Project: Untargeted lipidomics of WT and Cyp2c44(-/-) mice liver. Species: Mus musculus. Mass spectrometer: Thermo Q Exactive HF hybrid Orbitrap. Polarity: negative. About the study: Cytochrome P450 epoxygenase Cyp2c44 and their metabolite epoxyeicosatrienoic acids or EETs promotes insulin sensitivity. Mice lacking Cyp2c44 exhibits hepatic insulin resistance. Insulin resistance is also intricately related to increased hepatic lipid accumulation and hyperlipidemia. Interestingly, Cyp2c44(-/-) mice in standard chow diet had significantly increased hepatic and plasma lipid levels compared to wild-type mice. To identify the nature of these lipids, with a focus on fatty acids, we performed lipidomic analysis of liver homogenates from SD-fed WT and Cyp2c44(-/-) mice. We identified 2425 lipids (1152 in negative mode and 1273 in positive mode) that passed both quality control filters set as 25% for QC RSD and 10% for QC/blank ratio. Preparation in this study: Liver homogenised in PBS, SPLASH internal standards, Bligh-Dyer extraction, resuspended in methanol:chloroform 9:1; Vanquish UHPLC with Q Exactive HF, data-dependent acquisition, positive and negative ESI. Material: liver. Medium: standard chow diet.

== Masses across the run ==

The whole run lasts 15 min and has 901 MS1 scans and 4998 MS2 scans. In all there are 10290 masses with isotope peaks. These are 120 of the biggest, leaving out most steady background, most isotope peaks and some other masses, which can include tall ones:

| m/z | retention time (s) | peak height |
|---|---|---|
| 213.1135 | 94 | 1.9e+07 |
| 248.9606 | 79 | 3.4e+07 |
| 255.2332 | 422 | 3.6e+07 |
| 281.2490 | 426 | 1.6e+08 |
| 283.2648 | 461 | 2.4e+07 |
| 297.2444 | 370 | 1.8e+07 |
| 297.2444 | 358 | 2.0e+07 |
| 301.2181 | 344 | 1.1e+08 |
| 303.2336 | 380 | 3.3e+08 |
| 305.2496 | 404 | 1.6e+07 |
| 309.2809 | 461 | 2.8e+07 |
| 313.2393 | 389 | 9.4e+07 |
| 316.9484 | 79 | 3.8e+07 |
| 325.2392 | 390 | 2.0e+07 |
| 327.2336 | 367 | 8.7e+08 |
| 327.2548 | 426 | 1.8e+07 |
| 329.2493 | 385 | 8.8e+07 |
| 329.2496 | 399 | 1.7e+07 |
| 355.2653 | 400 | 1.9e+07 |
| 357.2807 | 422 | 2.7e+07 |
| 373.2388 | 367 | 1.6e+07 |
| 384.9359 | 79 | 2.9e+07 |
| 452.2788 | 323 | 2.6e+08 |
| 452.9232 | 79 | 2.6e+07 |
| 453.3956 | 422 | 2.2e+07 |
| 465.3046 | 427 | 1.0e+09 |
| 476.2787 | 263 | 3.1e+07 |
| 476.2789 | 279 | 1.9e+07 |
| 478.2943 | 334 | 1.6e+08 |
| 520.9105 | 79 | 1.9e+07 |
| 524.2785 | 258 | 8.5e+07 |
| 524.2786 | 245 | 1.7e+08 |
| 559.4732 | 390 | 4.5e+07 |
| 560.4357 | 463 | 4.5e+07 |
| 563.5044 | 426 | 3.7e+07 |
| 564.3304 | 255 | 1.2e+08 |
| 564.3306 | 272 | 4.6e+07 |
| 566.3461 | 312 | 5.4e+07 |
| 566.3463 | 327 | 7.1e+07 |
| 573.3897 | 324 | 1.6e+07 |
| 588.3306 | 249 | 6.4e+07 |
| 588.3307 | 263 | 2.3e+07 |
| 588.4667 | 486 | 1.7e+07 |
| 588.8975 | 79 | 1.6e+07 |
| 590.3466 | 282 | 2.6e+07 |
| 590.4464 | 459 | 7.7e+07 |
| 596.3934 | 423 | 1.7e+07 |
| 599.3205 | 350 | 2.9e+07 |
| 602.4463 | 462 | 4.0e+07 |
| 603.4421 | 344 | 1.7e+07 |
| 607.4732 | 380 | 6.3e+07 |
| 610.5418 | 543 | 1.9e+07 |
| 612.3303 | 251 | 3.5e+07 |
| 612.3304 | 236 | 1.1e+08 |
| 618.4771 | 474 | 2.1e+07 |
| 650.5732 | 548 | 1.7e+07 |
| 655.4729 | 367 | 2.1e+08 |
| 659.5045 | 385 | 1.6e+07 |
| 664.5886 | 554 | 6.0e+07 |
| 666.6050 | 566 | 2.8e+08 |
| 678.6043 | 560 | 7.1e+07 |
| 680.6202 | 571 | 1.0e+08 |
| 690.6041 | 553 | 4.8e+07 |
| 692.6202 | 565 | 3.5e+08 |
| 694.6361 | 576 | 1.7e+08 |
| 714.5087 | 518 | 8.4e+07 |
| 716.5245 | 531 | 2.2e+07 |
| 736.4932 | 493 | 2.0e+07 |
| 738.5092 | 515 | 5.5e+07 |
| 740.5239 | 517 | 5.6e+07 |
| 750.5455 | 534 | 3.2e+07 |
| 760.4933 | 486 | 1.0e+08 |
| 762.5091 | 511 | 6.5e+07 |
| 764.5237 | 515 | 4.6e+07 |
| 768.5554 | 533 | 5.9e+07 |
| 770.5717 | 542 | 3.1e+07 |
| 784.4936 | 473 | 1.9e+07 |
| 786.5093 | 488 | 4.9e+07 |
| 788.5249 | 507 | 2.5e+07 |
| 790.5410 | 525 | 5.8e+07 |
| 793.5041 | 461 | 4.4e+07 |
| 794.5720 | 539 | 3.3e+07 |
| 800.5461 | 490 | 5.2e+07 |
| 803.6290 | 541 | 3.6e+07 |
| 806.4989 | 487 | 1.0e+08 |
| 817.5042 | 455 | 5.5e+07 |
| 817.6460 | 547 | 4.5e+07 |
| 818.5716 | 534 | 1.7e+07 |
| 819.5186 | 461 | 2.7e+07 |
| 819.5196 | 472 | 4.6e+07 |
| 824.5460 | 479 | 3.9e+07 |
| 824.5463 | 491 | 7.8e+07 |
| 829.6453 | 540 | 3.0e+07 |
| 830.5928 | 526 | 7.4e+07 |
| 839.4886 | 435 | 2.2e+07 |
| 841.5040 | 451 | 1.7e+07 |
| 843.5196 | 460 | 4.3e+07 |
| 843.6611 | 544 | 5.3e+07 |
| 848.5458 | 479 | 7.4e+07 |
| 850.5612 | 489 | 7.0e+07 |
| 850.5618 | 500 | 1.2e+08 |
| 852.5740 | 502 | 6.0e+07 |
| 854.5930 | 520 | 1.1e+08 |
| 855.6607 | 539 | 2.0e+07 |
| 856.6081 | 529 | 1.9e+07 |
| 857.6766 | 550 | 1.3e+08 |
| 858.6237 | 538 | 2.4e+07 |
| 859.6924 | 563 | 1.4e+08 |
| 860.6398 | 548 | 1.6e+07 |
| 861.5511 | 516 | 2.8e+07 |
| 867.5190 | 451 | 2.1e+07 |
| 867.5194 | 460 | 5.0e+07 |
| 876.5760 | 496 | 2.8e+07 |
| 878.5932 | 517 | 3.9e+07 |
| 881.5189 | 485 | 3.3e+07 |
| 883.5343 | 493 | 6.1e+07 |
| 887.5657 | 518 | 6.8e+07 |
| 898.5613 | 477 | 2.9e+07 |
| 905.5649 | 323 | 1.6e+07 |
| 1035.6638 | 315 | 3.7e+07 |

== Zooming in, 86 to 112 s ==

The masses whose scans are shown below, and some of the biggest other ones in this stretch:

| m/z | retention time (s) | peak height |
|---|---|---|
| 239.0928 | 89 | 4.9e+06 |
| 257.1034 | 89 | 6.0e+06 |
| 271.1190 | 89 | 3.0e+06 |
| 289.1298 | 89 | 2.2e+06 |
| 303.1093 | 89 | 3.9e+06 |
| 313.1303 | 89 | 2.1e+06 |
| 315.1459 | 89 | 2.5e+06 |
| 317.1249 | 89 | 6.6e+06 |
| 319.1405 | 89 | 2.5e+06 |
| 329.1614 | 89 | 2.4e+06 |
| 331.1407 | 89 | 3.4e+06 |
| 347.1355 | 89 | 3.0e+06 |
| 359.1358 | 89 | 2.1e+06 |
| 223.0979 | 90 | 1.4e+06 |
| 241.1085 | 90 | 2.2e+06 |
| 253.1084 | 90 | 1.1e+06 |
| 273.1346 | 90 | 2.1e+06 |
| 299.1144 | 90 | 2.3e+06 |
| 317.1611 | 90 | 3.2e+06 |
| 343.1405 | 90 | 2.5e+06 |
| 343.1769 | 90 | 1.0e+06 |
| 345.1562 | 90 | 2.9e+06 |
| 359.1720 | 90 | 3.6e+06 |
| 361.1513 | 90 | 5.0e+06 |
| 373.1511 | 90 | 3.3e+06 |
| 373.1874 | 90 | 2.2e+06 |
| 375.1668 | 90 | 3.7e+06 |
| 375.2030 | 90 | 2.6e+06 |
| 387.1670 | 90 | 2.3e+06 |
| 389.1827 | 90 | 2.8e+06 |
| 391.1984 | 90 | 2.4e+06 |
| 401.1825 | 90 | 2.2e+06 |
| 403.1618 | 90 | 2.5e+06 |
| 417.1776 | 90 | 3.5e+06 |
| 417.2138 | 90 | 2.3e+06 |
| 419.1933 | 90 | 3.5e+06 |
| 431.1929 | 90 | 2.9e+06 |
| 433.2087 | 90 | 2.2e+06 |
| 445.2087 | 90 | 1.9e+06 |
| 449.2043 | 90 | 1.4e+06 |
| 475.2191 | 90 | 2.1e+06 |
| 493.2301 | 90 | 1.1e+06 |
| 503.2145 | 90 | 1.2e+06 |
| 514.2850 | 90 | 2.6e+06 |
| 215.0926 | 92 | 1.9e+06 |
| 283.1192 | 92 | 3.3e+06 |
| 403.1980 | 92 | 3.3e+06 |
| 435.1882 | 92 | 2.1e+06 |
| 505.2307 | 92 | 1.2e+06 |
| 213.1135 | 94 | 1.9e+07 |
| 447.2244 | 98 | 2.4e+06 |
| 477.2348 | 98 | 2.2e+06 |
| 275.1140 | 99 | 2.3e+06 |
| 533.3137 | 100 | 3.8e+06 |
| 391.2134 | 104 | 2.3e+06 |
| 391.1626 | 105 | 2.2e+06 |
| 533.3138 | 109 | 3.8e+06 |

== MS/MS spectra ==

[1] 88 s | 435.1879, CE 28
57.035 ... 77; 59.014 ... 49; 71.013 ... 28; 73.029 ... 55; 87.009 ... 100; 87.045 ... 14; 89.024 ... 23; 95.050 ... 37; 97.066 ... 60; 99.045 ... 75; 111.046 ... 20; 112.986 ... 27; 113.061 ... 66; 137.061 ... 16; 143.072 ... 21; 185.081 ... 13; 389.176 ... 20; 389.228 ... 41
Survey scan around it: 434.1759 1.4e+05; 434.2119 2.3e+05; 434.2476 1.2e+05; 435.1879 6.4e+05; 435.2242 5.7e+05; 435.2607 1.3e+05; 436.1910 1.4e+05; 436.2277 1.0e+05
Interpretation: The ion is C19H31O11-. Confidence 0.93.
Fragment ions:
m/z 57.035 C3H5O-
m/z 59.014 C2H3O2-
m/z 71.013 C3H3O2-
m/z 73.029 C3H5O2-
m/z 87.009 C3H3O3-
m/z 87.045 C4H7O2-
m/z 89.024 C3H5O3-
m/z 95.050 C6H7O-
m/z 97.066 C6H9O-
m/z 99.045 C5H7O2-
m/z 111.046 C6H7O2-
m/z 113.061 C6H9O2-
m/z 137.061 C8H9O2-
m/z 143.072 C7H11O3-

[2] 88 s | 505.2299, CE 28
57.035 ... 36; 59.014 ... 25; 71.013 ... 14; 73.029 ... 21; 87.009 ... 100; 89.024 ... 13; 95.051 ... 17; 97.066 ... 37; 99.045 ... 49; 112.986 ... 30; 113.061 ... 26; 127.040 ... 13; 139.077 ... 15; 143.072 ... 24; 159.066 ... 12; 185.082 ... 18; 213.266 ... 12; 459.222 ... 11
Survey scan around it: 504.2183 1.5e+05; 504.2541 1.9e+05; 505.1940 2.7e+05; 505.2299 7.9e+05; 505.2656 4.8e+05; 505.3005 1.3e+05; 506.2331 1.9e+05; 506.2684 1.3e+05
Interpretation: The ion is C23H37O12-. Confidence 0.99.
Fragment ions:
m/z 57.035 C3H5O-
m/z 59.014 C2H3O2-
m/z 71.013 C3H3O2-
m/z 73.029 C3H5O2-
m/z 87.009 C3H3O3-
m/z 89.024 C3H5O3-
m/z 95.051 C6H7O-
m/z 97.066 C6H9O-
m/z 99.045 C5H7O2-
m/z 113.061 C6H9O2-
m/z 127.040 C6H7O3-
m/z 139.077 C8H11O2-
m/z 143.072 C7H11O3-
m/z 159.066 C7H11O4-
m/z 185.082 C9H13O4-

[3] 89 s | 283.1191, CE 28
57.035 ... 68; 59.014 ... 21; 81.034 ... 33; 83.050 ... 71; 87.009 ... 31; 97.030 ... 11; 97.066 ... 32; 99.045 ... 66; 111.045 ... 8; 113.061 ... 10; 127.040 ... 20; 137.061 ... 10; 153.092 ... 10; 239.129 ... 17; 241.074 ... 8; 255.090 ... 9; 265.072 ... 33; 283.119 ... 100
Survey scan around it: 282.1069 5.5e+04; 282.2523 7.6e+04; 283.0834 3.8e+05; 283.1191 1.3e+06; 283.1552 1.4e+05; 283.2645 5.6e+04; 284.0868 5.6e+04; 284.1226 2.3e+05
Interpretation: Likely formula C14H20O6 ([M-H]-, ion C14H19O6-). Confidence 0.88.
Fragment ions:
m/z 57.035 C3H5O-
m/z 59.014 C2H3O2-
m/z 81.034 C5H5O-
m/z 83.050 C5H7O-
m/z 87.009 C3H3O3-
m/z 97.030 C5H5O2-
m/z 97.066 C6H9O-
m/z 99.045 C5H7O2-
m/z 111.045 C6H7O2-
m/z 113.061 C6H9O2-
m/z 127.040 C6H7O3-
m/z 137.061 C8H9O2-
m/z 153.092 C9H13O2-
m/z 239.129 C13H19O4-
m/z 283.119 C14H19O6- precursor

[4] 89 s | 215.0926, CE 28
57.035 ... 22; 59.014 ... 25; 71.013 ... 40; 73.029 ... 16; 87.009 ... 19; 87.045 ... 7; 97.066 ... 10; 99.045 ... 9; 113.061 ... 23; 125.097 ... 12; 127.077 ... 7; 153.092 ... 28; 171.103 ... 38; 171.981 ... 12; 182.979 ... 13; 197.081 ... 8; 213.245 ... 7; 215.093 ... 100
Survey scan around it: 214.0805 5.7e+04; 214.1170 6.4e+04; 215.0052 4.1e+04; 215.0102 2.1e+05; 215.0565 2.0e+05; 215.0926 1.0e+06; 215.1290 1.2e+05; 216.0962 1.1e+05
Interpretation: The ion is C10H15O5-. Confidence 1.00.
Fragment ions:
m/z 57.035 C3H5O-
m/z 59.014 C2H3O2-
m/z 71.013 C3H3O2-
m/z 73.029 C3H5O2-
m/z 87.009 C3H3O3-
m/z 87.045 C4H7O2-
m/z 97.066 C6H9O-
m/z 99.045 C5H7O2-
m/z 113.061 C6H9O2-
m/z 125.097 C8H13O-
m/z 127.077 C7H11O2-
m/z 153.092 C9H13O2-
m/z 171.103 C9H15O3-
m/z 197.081 C10H13O4-
m/z 215.093 C10H15O5- precursor

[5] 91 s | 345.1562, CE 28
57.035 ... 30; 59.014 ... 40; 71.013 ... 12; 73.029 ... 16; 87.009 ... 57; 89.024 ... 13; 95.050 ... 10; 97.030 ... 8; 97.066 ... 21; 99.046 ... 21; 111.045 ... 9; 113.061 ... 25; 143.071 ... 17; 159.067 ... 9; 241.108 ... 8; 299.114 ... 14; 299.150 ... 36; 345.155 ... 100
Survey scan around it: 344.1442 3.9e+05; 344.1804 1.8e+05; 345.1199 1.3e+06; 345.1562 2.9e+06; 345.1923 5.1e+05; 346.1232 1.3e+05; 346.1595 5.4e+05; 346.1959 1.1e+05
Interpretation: The ion is C16H25O8-. Confidence 0.96.
Fragment ions:
m/z 57.035 C3H5O-
m/z 59.014 C2H3O2-
m/z 71.013 C3H3O2-
m/z 73.029 C3H5O2-
m/z 87.009 C3H3O3-
m/z 89.024 C3H5O3-
m/z 95.050 C6H7O-
m/z 97.030 C5H5O2-
m/z 97.066 C6H9O-
m/z 99.046 C5H7O2-
m/z 111.045 C6H7O2-
m/z 113.061 C6H9O2-
m/z 143.071 C7H11O3-
m/z 159.067 C7H11O4-
m/z 241.108 C12H17O5-
m/z 299.114 C14H19O7-
m/z 299.150 C15H23O6-
m/z 345.155 C16H25O8- precursor

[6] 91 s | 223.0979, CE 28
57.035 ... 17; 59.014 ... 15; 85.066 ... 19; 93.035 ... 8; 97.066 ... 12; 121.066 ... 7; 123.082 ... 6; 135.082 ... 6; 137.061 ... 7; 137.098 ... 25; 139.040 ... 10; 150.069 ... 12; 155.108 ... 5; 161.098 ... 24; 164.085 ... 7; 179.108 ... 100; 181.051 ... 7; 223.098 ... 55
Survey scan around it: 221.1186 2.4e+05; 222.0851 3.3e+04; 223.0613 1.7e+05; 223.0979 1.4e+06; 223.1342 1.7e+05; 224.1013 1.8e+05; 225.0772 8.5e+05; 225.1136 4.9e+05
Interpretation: Likely formula C12H16O4 ([M-H]-, ion C12H15O4-). Confidence 0.98.
Fragment ions:
m/z 57.035 C3H5O-
m/z 59.014 C2H3O2-
m/z 85.066 C5H9O-
m/z 93.035 C6H5O-
m/z 97.066 C6H9O-
m/z 121.066 C8H9O-
m/z 123.082 C8H11O-
m/z 135.082 C9H11O-
m/z 137.061 C8H9O2-
m/z 137.098 C9H13O-
m/z 139.040 C7H7O3-
m/z 150.069 C9H10O2-•
m/z 161.098 C11H13O-
m/z 179.108 C11H15O2-
m/z 181.051 C9H9O4-
m/z 223.098 C12H15O4- precursor

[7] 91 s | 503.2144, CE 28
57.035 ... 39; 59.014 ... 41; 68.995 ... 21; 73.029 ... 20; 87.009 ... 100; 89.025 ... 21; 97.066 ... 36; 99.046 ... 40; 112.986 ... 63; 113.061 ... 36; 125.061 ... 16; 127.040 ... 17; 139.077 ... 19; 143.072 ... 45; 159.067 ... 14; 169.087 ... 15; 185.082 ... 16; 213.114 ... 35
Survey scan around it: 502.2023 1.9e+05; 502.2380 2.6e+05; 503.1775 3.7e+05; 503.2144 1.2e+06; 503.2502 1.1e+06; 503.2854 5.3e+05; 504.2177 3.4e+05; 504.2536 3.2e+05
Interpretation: Ion formula probably C23H35O12-. Confidence 0.60. The spectrum may be mixed.
Fragment ions:
m/z 57.035 C3H5O-
m/z 59.014 C2H3O2-
m/z 73.029 C3H5O2-
m/z 87.009 C3H3O3-
m/z 89.025 C3H5O3-
m/z 97.066 C6H9O-
m/z 99.046 C5H7O2-
m/z 113.061 C6H9O2-
m/z 125.061 C7H9O2-
m/z 127.040 C6H7O3-
m/z 139.077 C8H11O2-
m/z 143.072 C7H11O3-
m/z 159.067 C7H11O4-
m/z 169.087 C9H13O3-
m/z 185.082 C9H13O4-
m/z 213.114 C11H17O4-

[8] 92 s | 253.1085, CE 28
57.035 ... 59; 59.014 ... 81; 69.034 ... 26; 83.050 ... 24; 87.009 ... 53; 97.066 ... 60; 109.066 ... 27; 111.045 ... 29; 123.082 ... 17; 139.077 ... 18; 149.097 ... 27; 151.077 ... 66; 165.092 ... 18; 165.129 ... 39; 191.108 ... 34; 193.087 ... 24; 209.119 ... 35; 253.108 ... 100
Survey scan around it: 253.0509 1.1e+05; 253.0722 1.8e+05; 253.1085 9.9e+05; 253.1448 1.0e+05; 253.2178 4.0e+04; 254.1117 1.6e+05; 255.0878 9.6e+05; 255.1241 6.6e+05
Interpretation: The ion is C13H17O5-. Confidence 1.00.
Fragment ions:
m/z 57.035 C3H5O-
m/z 59.014 C2H3O2-
m/z 69.034 C4H5O-
m/z 83.050 C5H7O-
m/z 87.009 C3H3O3-
m/z 97.066 C6H9O-
m/z 109.066 C7H9O-
m/z 111.045 C6H7O2-
m/z 123.082 C8H11O-
m/z 139.077 C8H11O2-
m/z 149.097 C10H13O-
m/z 151.077 C9H11O2-
m/z 165.092 C10H13O2-
m/z 165.129 C11H17O-
m/z 191.108 C12H15O2-
m/z 193.087 C11H13O3-
m/z 209.119 C12H17O3-
m/z 253.108 C13H17O5- precursor

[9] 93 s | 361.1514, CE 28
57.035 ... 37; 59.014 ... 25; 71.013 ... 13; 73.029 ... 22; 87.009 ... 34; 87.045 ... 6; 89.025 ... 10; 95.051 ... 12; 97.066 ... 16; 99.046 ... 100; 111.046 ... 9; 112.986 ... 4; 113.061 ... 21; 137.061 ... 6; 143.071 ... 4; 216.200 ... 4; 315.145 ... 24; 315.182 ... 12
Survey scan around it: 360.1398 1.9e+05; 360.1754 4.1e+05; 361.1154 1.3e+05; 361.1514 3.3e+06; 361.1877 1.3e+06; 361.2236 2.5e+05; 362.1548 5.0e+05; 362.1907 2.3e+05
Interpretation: Ion formula probably C16H25O9-. Confidence 0.58.
Fragment ions:
m/z 57.035 C3H5O-
m/z 59.014 C2H3O2-
m/z 71.013 C3H3O2-
m/z 73.029 C3H5O2-
m/z 87.009 C3H3O3-
m/z 87.045 C4H7O2-
m/z 89.025 C3H5O3-
m/z 95.051 C6H7O-
m/z 97.066 C6H9O-
m/z 99.046 C5H7O2-
m/z 111.046 C6H7O2-
m/z 113.061 C6H9O2-
m/z 137.061 C8H9O2-
m/z 315.145 C15H23O7-

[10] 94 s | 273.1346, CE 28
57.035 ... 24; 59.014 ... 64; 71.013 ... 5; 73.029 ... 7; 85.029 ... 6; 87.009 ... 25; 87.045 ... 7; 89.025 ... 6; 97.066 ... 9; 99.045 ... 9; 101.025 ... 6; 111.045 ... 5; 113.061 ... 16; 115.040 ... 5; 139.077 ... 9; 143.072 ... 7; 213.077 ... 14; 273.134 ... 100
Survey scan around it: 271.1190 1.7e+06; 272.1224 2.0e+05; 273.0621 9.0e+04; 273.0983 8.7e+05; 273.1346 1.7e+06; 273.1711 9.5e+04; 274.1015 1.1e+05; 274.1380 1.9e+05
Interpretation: The ion is C13H21O6-. Confidence 0.98.
Fragment ions:
m/z 57.035 C3H5O-
m/z 59.014 C2H3O2-
m/z 71.013 C3H3O2-
m/z 73.029 C3H5O2-
m/z 85.029 C4H5O2-
m/z 87.009 C3H3O3-
m/z 87.045 C4H7O2-
m/z 89.025 C3H5O3-
m/z 97.066 C6H9O-
m/z 99.045 C5H7O2-
m/z 101.025 C4H5O3-
m/z 111.045 C6H7O2-
m/z 113.061 C6H9O2-
m/z 115.040 C5H7O3-
m/z 139.077 C8H11O2-
m/z 143.072 C7H11O3-
m/z 213.077 C10H13O5-
m/z 273.134 C13H21O6- precursor

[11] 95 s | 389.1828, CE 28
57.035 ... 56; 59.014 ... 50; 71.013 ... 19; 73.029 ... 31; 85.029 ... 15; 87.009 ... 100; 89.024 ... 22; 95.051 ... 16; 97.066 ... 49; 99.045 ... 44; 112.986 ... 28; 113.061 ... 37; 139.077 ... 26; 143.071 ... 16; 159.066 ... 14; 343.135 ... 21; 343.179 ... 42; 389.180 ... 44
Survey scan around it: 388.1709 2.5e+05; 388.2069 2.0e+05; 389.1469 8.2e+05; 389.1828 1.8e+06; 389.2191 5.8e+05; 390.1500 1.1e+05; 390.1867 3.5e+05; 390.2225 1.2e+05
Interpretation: The ion is C18H29O9-. Confidence 1.00.
Fragment ions:
m/z 57.035 C3H5O-
m/z 59.014 C2H3O2-
m/z 71.013 C3H3O2-
m/z 73.029 C3H5O2-
m/z 85.029 C4H5O2-
m/z 87.009 C3H3O3-
m/z 89.024 C3H5O3-
m/z 95.051 C6H7O-
m/z 97.066 C6H9O-
m/z 99.045 C5H7O2-
m/z 113.061 C6H9O2-
m/z 139.077 C8H11O2-
m/z 143.071 C7H11O3-
m/z 159.066 C7H11O4-
m/z 389.180 C18H29O9- precursor

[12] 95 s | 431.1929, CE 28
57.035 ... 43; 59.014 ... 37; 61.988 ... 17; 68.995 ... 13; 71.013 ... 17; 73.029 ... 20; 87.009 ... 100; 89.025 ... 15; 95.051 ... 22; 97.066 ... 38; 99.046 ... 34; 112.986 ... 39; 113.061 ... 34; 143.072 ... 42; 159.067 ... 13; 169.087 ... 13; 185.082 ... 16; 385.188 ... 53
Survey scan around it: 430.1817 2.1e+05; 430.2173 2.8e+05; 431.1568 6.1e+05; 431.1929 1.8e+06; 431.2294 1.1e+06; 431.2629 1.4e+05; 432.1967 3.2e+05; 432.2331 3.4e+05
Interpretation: The ion is C20H31O10-. Confidence 0.97.
Fragment ions:
m/z 57.035 C3H5O-
m/z 59.014 C2H3O2-
m/z 71.013 C3H3O2-
m/z 73.029 C3H5O2-
m/z 87.009 C3H3O3-
m/z 89.025 C3H5O3-
m/z 95.051 C6H7O-
m/z 97.066 C6H9O-
m/z 99.046 C5H7O2-
m/z 113.061 C6H9O2-
m/z 143.072 C7H11O3-
m/z 159.067 C7H11O4-
m/z 169.087 C9H13O3-
m/z 185.082 C9H13O4-
m/z 385.188 C19H29O8-

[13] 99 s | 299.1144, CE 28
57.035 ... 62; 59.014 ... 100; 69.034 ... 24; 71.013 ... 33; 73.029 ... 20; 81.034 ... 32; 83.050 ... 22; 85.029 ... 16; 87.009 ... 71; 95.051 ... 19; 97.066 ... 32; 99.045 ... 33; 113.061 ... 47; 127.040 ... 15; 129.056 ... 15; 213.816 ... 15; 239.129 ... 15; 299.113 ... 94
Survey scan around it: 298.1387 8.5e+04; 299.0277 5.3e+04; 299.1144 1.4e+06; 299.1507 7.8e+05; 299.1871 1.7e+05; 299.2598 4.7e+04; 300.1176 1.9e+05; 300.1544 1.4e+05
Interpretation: Ion formula probably C14H19O7-. Confidence 0.78.
Fragment ions:
m/z 57.035 C3H5O-
m/z 59.014 C2H3O2-
m/z 69.034 C4H5O-
m/z 71.013 C3H3O2-
m/z 73.029 C3H5O2-
m/z 81.034 C5H5O-
m/z 83.050 C5H7O-
m/z 85.029 C4H5O2-
m/z 87.009 C3H3O3-
m/z 95.051 C6H7O-
m/z 97.066 C6H9O-
m/z 99.045 C5H7O2-
m/z 113.061 C6H9O2-
m/z 127.040 C6H7O3-
m/z 129.056 C6H9O3-
m/z 299.113 C14H19O7- precursor

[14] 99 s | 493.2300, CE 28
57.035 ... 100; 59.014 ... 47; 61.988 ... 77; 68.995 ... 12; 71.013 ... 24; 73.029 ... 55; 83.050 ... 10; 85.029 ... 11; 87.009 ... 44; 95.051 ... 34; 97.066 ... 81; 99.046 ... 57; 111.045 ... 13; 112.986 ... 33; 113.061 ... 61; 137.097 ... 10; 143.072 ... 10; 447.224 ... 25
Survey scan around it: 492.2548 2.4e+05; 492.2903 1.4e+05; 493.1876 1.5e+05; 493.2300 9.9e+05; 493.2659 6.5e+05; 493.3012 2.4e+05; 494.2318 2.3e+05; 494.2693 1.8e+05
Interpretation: The ion is C22H37O12-. Confidence 0.99.
Fragment ions:
m/z 57.035 C3H5O-
m/z 59.014 C2H3O2-
m/z 71.013 C3H3O2-
m/z 73.029 C3H5O2-
m/z 83.050 C5H7O-
m/z 85.029 C4H5O2-
m/z 87.009 C3H3O3-
m/z 95.051 C6H7O-
m/z 97.066 C6H9O-
m/z 99.046 C5H7O2-
m/z 111.045 C6H7O2-
m/z 113.061 C6H9O2-
m/z 137.097 C9H13O-
m/z 143.072 C7H11O3-
m/z 447.224 C21H35O10-

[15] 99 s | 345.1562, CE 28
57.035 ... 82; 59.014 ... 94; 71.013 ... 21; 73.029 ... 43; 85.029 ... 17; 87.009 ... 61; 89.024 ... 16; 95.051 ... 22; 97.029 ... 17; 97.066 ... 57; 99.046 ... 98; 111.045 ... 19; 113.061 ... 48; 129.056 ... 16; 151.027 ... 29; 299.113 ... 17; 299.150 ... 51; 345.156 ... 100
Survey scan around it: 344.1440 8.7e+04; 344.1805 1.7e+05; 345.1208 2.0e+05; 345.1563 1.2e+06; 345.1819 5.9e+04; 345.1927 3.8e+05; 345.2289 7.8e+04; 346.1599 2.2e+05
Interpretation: The ion is C16H25O8-. Confidence 0.94.
Fragment ions:
m/z 57.035 C3H5O-
m/z 59.014 C2H3O2-
m/z 71.013 C3H3O2-
m/z 73.029 C3H5O2-
m/z 85.029 C4H5O2-
m/z 87.009 C3H3O3-
m/z 89.024 C3H5O3-
m/z 95.051 C6H7O-
m/z 97.029 C5H5O2-
m/z 97.066 C6H9O-
m/z 99.046 C5H7O2-
m/z 111.045 C6H7O2-
m/z 113.061 C6H9O2-
m/z 129.056 C6H9O3-
m/z 299.113 C14H19O7-
m/z 299.150 C15H23O6-
m/z 345.156 C16H25O8- precursor

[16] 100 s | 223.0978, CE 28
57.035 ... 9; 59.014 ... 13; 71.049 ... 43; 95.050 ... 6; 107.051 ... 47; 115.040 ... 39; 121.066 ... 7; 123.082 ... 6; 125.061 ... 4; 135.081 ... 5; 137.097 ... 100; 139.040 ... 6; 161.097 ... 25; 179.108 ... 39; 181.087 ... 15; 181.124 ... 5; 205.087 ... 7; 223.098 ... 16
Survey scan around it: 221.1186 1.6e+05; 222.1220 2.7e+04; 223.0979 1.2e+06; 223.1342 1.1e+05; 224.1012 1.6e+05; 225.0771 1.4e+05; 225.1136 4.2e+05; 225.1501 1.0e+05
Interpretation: Likely formula C12H16O4 ([M-H]-, ion C12H15O4-). Confidence 1.00.
Fragment ions:
m/z 57.035 C3H5O-
m/z 59.014 C2H3O2-
m/z 71.049 C4H7O-
m/z 95.050 C6H7O-
m/z 107.051 C7H7O-
m/z 115.040 C5H7O3-
m/z 121.066 C8H9O-
m/z 123.082 C8H11O-
m/z 135.081 C9H11O-
m/z 137.097 C9H13O-
m/z 139.040 C7H7O3-
m/z 161.097 C11H13O-
m/z 179.108 C11H15O2-
m/z 181.087 C10H13O3-
m/z 205.087 C12H13O3-
m/z 223.098 C12H15O4- precursor

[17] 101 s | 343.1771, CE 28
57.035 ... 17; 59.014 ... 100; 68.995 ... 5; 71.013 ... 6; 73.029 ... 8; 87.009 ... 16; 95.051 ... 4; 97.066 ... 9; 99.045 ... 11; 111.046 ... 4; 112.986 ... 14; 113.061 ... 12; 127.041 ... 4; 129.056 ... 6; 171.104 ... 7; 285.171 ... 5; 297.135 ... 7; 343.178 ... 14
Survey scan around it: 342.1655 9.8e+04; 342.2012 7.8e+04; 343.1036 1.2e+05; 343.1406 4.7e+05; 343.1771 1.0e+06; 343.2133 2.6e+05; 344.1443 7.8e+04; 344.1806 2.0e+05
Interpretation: The ion is C17H27O7-. This ion alone may not settle the call. Confidence 0.96.
Fragment ions:
m/z 57.035 C3H5O-
m/z 59.014 C2H3O2-
m/z 71.013 C3H3O2-
m/z 73.029 C3H5O2-
m/z 87.009 C3H3O3-
m/z 95.051 C6H7O-
m/z 97.066 C6H9O-
m/z 99.045 C5H7O2-
m/z 111.046 C6H7O2-
m/z 113.061 C6H9O2-
m/z 127.041 C6H7O3-
m/z 129.056 C6H9O3-
m/z 171.104 C9H15O3-
m/z 285.171 C15H25O5-
m/z 297.135 C15H21O6-
m/z 343.178 C17H27O7- precursor

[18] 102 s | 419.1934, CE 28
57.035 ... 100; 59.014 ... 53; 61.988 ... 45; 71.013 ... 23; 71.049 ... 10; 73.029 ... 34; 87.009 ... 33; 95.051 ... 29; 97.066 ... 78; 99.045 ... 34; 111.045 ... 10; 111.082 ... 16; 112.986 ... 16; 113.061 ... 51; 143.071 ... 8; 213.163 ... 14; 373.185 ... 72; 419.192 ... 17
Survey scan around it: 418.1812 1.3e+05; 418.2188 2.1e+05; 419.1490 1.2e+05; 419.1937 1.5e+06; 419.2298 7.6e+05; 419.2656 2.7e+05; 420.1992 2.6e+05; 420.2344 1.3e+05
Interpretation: Ion formula probably C19H31O10-. This scan alone may not settle the call. Confidence 0.76.
Fragment ions:
m/z 57.035 C3H5O-
m/z 59.014 C2H3O2-
m/z 71.013 C3H3O2-
m/z 71.049 C4H7O-
m/z 73.029 C3H5O2-
m/z 87.009 C3H3O3-
m/z 95.051 C6H7O-
m/z 97.066 C6H9O-
m/z 99.045 C5H7O2-
m/z 111.045 C6H7O2-
m/z 111.082 C7H11O-
m/z 113.061 C6H9O2-
m/z 143.071 C7H11O3-
m/z 419.192 C19H31O10- precursor

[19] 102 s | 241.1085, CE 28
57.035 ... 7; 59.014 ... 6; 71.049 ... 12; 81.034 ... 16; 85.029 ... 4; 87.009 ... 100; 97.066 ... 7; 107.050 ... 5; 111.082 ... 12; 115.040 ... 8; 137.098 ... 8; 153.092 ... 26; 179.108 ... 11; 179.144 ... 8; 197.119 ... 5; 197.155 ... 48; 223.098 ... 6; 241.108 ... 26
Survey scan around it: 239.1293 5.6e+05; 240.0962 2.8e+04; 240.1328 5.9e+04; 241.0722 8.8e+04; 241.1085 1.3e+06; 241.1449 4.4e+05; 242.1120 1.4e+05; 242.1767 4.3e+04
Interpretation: The ion is C12H17O5-. Confidence 0.99.
Fragment ions:
m/z 57.035 C3H5O-
m/z 59.014 C2H3O2-
m/z 71.049 C4H7O-
m/z 81.034 C5H5O-
m/z 85.029 C4H5O2-
m/z 87.009 C3H3O3-
m/z 97.066 C6H9O-
m/z 107.050 C7H7O-
m/z 111.082 C7H11O-
m/z 115.040 C5H7O3-
m/z 137.098 C9H13O-
m/z 153.092 C9H13O2-
m/z 179.108 C11H15O2-
m/z 197.119 C11H17O3-
m/z 223.098 C12H15O4-
m/z 241.108 C12H17O5- precursor

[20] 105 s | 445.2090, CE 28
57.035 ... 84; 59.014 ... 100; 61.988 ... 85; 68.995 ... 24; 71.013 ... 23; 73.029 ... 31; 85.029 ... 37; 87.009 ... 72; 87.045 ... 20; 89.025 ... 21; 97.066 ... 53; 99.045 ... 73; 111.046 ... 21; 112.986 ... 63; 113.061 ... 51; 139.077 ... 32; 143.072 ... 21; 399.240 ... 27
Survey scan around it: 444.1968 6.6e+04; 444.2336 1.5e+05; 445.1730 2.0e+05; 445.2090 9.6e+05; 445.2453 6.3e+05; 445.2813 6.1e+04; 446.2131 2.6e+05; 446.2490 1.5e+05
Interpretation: Small ions: 143.072 C7H11O3-, 113.061 C6H9O2-, 111.046 C6H7O2-, 99.045 C5H7O2-, 97.066 C6H9O-, 89.025 C3H5O3-, 87.045 C4H7O2-, 87.009 C3H3O3-, 85.029 C4H5O2-, 59.014 C2H3O2-, 57.035 C3H5O-. No formula scored well. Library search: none.

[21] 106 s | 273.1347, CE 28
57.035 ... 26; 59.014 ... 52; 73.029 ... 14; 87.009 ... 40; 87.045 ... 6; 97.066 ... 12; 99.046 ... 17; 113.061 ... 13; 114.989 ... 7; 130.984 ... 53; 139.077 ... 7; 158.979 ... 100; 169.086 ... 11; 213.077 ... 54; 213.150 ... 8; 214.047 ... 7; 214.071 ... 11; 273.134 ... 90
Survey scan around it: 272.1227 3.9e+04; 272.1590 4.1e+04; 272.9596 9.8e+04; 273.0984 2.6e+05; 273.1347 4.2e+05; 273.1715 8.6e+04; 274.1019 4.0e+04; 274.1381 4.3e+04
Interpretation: Ion formula probably C13H21O6-. Confidence 0.51. The spectrum may be mixed.
Fragment ions:
m/z 57.035 C3H5O-
m/z 59.014 C2H3O2-
m/z 73.029 C3H5O2-
m/z 87.009 C3H3O3-
m/z 87.045 C4H7O2-
m/z 97.066 C6H9O-
m/z 99.046 C5H7O2-
m/z 113.061 C6H9O2-
m/z 139.077 C8H11O2-
m/z 169.086 C9H13O3-
m/z 213.077 C10H13O5-
m/z 273.134 C13H21O6- precursor

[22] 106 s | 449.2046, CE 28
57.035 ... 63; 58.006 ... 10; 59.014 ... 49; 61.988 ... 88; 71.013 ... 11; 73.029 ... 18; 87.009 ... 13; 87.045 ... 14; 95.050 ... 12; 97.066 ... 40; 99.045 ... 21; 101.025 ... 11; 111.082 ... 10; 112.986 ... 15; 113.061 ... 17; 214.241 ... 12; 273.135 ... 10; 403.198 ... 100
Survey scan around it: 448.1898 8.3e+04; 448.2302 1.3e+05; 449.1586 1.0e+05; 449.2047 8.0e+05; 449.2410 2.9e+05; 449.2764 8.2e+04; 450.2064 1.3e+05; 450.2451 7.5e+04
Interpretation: Ion formula probably C20H33O11-. This ion alone may not settle the call. Confidence 0.75.
Fragment ions:
m/z 57.035 C3H5O-
m/z 59.014 C2H3O2-
m/z 71.013 C3H3O2-
m/z 73.029 C3H5O2-
m/z 87.009 C3H3O3-
m/z 87.045 C4H7O2-
m/z 95.050 C6H7O-
m/z 97.066 C6H9O-
m/z 99.045 C5H7O2-
m/z 101.025 C4H5O3-
m/z 111.082 C7H11O-
m/z 113.061 C6H9O2-
m/z 273.135 C13H21O6-
m/z 403.198 C19H31O9-

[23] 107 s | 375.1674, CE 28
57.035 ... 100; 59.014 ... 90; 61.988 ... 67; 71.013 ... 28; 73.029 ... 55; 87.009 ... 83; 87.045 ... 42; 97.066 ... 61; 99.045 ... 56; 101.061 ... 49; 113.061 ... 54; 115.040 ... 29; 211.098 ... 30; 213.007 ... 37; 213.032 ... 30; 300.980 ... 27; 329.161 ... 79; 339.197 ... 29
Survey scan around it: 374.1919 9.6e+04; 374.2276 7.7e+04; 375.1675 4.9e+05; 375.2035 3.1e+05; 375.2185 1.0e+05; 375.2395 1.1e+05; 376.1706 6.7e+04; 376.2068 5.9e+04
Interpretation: Elutes with scan 11, and together they fit one molecule, C16H26O7, as [M+CH3COO]- there and [M+HCOO]- here. The ion is then C17H27O9-.
Fragment ions:
m/z 57.035 C3H5O-
m/z 59.014 C2H3O2-
m/z 71.013 C3H3O2-
m/z 73.029 C3H5O2-
m/z 87.009 C3H3O3-
m/z 87.045 C4H7O2-
m/z 97.066 C6H9O-
m/z 99.045 C5H7O2-
m/z 101.061 C5H9O2-
m/z 113.061 C6H9O2-
m/z 115.040 C5H7O3-
m/z 211.098 C11H15O4-
m/z 329.161 C16H25O7-

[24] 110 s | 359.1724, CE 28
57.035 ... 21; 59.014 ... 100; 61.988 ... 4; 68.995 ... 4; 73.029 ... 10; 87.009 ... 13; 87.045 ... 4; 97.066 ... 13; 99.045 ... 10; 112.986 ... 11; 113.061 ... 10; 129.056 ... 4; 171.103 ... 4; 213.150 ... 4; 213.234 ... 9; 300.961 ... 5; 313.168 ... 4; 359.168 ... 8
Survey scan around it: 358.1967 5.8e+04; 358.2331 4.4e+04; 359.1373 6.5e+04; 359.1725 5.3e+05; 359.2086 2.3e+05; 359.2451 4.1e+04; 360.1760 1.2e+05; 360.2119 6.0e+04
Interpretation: The ion is C17H27O8-. Confidence 0.99.
Fragment ions:
m/z 57.035 C3H5O-
m/z 59.014 C2H3O2-
m/z 73.029 C3H5O2-
m/z 87.009 C3H3O3-
m/z 97.066 C6H9O-
m/z 99.045 C5H7O2-
m/z 113.061 C6H9O2-
m/z 129.056 C6H9O3-
m/z 213.150 C12H21O3-
m/z 359.168 C17H27O8- precursor

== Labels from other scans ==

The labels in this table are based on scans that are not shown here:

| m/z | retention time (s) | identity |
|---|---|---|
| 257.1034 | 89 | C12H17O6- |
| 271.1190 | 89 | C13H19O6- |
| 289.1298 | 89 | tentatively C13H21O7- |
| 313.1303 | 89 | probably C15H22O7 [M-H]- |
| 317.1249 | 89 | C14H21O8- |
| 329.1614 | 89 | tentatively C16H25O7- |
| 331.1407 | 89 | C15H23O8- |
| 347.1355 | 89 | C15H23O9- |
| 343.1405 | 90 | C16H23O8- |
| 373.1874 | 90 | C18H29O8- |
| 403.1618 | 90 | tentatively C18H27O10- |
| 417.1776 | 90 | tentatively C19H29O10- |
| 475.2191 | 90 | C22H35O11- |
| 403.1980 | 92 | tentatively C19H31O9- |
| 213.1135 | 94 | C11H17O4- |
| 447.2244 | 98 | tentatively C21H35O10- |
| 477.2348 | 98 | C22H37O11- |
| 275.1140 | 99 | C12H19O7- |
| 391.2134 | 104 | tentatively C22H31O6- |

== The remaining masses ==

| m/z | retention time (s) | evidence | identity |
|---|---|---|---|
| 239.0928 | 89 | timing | probably [M-H-H2O]- of the molecule that gives 257.1034 (C12H18O6) |
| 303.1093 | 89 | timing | probably [M+HCOO]- of the molecule that gives 257.1034 (C12H18O6) |
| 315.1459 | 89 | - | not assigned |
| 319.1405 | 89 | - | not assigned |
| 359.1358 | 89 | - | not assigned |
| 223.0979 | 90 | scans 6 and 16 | probably C12H16O4 [M-H]- |
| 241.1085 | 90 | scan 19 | C12H17O5- |
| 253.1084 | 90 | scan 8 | C13H17O5- |
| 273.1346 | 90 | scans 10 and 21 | C13H21O6- |
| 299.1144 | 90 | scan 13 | tentatively C14H19O7- |
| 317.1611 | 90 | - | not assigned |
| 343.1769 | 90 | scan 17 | probably C17H27O7- |
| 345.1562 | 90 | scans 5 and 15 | C16H25O8- |
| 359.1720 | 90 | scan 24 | C17H27O8- |
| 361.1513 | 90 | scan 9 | tentatively C16H25O9- |
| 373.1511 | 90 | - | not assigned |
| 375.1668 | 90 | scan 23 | tentatively C17H27O9- (the spectrum may be mixed) |
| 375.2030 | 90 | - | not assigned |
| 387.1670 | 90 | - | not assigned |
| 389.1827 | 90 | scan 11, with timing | probably [M-H]- of the molecule that gives 449.2043 (tentatively C18H30O9) |
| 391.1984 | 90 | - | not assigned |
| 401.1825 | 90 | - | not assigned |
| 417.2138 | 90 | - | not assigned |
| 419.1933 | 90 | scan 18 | tentatively C19H31O10- |
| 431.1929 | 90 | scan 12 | C20H31O10- |
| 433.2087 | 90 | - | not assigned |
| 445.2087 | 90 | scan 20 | not assigned |
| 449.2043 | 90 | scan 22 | tentatively C20H33O11-, which with 389.1827 and 435.1882 fits [M+CH3COO]- of C18H30O9 |
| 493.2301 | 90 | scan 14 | C22H37O12- |
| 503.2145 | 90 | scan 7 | tentatively C23H35O12- (the spectrum may be mixed) |
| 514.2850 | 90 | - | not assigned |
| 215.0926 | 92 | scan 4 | C10H15O5- |
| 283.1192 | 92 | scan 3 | probably C14H20O6 [M-H]- |
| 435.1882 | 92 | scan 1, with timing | probably [M+HCOO]- of the molecule that gives 449.2043 (tentatively C18H30O9) |
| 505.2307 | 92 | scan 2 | C23H37O12- |
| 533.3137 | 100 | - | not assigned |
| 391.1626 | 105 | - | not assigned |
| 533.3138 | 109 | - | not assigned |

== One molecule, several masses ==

- At 89 s, 3 masses probably come from one molecule, C12H18O6: 257.1034 [M-H]-, 303.1093 [M+HCOO]- and 239.0928 [M-H-H2O]-.
- At 90 s, 3 masses probably come from one molecule, C18H30O9: 449.2043 [M+CH3COO]-, 389.1827 [M-H]- and 435.1882 [M+HCOO]-.